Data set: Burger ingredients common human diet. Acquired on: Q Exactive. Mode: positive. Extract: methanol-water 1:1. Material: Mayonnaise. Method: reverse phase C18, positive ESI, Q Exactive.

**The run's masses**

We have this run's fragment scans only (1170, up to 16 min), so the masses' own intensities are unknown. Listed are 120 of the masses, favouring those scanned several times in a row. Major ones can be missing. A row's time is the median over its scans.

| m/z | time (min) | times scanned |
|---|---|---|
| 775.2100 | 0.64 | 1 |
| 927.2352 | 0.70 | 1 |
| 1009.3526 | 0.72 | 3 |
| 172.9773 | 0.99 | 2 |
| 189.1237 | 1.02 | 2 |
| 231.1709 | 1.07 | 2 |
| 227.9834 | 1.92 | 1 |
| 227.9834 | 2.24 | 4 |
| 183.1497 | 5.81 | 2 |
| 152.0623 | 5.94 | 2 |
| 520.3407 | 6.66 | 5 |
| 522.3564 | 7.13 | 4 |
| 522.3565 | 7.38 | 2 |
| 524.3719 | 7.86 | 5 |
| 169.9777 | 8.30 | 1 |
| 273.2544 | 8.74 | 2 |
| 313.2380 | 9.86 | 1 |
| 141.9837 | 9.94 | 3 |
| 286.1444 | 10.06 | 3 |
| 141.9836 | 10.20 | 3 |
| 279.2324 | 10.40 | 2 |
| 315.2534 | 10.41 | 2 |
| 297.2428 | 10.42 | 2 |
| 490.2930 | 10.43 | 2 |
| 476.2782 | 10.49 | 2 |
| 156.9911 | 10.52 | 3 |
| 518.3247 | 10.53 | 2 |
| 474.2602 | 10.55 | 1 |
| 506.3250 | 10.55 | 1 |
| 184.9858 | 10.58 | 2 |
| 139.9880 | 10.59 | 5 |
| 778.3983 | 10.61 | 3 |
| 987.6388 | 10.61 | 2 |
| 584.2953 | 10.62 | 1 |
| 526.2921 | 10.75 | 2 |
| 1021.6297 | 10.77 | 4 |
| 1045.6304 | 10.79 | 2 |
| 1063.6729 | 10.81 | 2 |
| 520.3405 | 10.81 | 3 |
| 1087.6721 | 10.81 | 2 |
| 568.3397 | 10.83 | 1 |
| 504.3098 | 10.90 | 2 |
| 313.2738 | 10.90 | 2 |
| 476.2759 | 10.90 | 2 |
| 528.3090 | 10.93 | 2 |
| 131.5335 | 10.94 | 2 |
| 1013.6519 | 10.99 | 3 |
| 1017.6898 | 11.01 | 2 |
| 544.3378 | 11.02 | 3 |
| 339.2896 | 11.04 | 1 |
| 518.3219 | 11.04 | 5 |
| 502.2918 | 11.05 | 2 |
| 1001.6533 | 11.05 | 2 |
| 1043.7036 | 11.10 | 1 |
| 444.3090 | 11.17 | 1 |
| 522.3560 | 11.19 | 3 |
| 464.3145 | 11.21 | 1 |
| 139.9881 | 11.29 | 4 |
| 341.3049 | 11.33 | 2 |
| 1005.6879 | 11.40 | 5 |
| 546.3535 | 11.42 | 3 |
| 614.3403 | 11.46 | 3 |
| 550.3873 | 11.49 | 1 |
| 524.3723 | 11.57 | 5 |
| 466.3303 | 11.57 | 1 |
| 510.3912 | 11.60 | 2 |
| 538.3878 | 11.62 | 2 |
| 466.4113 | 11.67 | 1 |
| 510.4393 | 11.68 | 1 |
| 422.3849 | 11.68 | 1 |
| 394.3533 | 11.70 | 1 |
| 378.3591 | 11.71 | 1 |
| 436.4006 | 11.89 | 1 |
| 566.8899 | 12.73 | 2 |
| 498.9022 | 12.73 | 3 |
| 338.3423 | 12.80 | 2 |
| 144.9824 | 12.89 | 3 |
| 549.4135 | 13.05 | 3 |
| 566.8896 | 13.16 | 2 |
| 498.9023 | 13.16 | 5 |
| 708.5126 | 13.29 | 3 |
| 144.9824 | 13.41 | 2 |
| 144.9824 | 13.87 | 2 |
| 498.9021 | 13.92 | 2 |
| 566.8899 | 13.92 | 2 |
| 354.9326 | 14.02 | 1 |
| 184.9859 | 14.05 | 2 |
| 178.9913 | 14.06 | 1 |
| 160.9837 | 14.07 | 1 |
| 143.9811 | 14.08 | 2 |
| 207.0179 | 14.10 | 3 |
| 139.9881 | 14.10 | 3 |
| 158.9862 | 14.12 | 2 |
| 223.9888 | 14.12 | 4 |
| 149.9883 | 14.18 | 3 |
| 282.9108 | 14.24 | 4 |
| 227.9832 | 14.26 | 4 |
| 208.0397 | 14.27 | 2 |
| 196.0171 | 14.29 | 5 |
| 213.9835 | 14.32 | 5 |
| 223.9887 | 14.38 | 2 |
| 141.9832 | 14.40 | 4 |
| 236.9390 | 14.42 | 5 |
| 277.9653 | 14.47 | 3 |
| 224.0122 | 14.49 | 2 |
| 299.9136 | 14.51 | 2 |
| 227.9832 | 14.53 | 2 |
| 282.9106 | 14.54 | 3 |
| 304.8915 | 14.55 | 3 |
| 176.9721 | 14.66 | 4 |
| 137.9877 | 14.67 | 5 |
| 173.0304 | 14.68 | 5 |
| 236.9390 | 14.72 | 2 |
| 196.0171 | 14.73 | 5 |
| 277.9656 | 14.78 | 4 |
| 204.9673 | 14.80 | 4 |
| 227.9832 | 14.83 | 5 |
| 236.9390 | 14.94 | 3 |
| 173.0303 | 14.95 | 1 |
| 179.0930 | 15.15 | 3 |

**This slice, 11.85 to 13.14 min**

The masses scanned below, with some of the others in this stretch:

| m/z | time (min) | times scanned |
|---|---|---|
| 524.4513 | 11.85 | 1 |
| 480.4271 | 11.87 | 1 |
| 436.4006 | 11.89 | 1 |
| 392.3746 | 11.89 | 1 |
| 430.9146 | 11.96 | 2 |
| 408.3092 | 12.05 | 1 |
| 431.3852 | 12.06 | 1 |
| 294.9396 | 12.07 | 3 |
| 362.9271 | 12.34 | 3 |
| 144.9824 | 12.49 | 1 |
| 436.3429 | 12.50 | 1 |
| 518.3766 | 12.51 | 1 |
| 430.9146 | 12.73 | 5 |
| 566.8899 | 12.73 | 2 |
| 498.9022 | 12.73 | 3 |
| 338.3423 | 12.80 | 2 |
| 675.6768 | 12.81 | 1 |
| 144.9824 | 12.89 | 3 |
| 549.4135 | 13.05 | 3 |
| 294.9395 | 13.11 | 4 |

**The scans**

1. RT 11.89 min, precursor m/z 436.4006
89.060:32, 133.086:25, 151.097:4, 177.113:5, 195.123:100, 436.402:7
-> [M+NH4]+ of C24H50O5; a weak lead is 2-[2-[2-(2-hexadecoxyethoxy)ethoxy]ethoxy]ethanol, CCCCCCCCCCCCCCCCOCCOCCOCCOCCO or something close to it. (p = 0.52).
Annotated peaks:
- 436.402: precursor
- 195.123: C8H19O5+
- 151.097: C6H15O4+

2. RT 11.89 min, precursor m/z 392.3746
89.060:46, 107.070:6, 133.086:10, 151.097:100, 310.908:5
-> [M+NH4]+ of C22H46O4; a weak lead is 2-[2-(2-hexadecoxyethoxy)ethoxy]ethanol, CCCCCCCCCCCCCCCCOCCOCCOCCO or something close to it. A better scan would help confirm this. (p = 0.66).
Annotated peaks:
- 151.097: C6H15O4+
- 107.070: C4H11O3+

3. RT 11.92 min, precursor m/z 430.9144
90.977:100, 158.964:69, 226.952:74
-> Reads as salt cluster ion. (p = 0.84)

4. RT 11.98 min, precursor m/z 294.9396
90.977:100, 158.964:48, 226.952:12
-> Reads as salt cluster ion. (p = 0.80)

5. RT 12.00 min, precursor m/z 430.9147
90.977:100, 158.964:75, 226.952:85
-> Reads as salt cluster ion. (p = 0.84)

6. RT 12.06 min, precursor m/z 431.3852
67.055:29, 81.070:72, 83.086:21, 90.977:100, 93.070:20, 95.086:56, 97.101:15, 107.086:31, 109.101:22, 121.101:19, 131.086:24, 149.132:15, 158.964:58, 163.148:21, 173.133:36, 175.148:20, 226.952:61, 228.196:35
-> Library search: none. No formula scored well.

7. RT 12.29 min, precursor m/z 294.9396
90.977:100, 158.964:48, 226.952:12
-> Reads as salt cluster ion. (p = 0.80)

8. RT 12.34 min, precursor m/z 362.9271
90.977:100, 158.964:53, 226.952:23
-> Reads as salt cluster ion. (p = 0.80)

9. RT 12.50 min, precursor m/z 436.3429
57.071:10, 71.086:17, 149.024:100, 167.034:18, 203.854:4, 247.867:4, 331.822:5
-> C26H46NO4+; most likely C26H42O4 as [M+NH4]+. No structure assigned. (p = 0.92). Likely class: Benzene and substituted derivatives.
Chance of each structure for C26H42O4 [M+NH4]+:
- Dinonyl phthalate, CCCCCCCCCOC(=O)c1ccccc1C(=O)OCCCCCCCCC: 0.11
- Octyl decyl phthalate, CCCCCCCCCCOC(=O)c1ccccc1C(=O)OCCCCCCCC: 0.05
- 1-O-heptyl 2-O-undecyl benzene-1,2-dicarboxylate, CCCCCCCCCCCOC(=O)c1ccccc1C(=O)OCCCCCCC: 0.04
- bis(2-ethylheptyl) benzene-1,2-dicarboxylate, CCCCCC(CC)COC(=O)c1ccccc1C(=O)OCC(CC)CCCCC: 0.03
- not listed: 0.77
Annotated peaks:
- 167.034: C8H7O4+
- 149.024: C8H5O3+
- 71.086: C5H11+
- 57.071: C4H9+

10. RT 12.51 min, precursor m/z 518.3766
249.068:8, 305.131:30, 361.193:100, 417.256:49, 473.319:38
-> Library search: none. Tentative formulas, best first: C31H53NO3P+, score 0.29. Precursor loses C2H7N to 473.319.

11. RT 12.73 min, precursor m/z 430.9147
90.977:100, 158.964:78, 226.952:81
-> Reads as salt cluster ion. (p = 0.84)

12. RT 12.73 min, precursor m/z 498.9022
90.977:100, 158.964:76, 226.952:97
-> Reads as salt cluster ion. (p = 0.96)

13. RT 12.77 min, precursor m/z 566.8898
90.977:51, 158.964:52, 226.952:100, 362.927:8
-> Reads as salt cluster ion. (p = 0.80)

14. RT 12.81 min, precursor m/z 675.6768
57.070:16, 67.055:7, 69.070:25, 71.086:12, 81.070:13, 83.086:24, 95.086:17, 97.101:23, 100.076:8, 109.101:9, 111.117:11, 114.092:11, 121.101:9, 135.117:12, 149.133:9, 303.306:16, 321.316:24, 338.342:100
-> Best ion formula, uncertain: C44H87N2O2+. (p = 0.80).
Annotated peaks:
- 338.342: C22H44NO+
- 321.316: C22H41O+
- 303.306: C22H39+
- 149.133: C11H17+
- 135.117: C10H15+
- 121.101: C9H13+
- 114.092: C6H12NO+
- 111.117: C8H15+
- 109.101: C8H13+
- 100.076: C5H10NO+
- 97.101: C7H13+
- 95.086: C7H11+
- 83.086: C6H11+
- 81.070: C6H9+
- 71.086: C5H11+
- 69.070: C5H9+
- 67.055: C5H7+
- 57.070: C4H9+

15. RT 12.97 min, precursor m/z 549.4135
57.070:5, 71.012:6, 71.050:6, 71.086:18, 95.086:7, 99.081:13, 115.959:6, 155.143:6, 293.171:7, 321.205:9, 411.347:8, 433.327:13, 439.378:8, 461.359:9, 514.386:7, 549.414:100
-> C31H58NaO6+; most likely C31H58O6 as [M+Na]+. No structure assigned. (p = 0.94).
Annotated peaks:
- 549.414: precursor
- 461.359: C27H50NaO4+
- 411.347: C25H47O4+
- 321.205: C17H30NaO4+
- 155.143: C10H19O+
- 99.081: C6H11O+
- 95.086: C7H11+
- 71.086: C5H11+
- 71.050: C4H7O+
- 71.012: C3H3O2+
- 57.070: C4H9+

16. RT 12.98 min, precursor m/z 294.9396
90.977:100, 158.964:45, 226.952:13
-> Reads as salt cluster ion. (p = 0.80)

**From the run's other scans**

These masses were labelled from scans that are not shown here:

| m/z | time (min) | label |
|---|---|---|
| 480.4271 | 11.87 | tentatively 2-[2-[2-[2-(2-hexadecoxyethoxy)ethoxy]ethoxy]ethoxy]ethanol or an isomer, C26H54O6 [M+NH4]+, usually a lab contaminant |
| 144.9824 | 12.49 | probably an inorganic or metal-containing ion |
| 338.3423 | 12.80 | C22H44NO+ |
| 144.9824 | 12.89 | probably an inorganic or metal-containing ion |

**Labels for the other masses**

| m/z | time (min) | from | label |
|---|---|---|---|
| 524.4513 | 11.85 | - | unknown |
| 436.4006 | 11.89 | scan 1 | tentatively 2-[2-[2-(2-hexadecoxyethoxy)ethoxy]ethoxy]ethanol or an isomer, C24H50O5 [M+NH4]+, usually a lab contaminant |
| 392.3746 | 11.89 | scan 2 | tentatively 2-[2-(2-hexadecoxyethoxy)ethoxy]ethanol or an isomer, C22H46O4 [M+NH4]+, usually a lab contaminant |
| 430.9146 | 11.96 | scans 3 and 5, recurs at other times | probably a salt cluster ion (perhaps background, or a peak's tail) |
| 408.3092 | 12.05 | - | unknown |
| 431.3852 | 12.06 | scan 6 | unknown |
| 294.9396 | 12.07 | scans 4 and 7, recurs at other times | probably a salt cluster ion (perhaps background, or a peak's tail) |
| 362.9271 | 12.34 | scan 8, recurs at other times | probably a salt cluster ion (perhaps background, or a peak's tail) |
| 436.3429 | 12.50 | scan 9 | probably C26H42O4 [M+NH4]+ |
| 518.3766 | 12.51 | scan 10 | unknown |
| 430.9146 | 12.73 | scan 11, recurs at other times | probably a salt cluster ion (perhaps background, or a peak's tail) |
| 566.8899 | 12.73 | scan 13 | probably a salt cluster ion |
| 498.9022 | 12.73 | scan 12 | probably a salt cluster ion |
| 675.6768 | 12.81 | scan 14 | tentatively C44H87N2O2+ |
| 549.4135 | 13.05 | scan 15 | probably C31H58O6 [M+Na]+ |
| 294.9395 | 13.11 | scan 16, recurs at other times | probably a salt cluster ion (perhaps background, or a peak's tail) |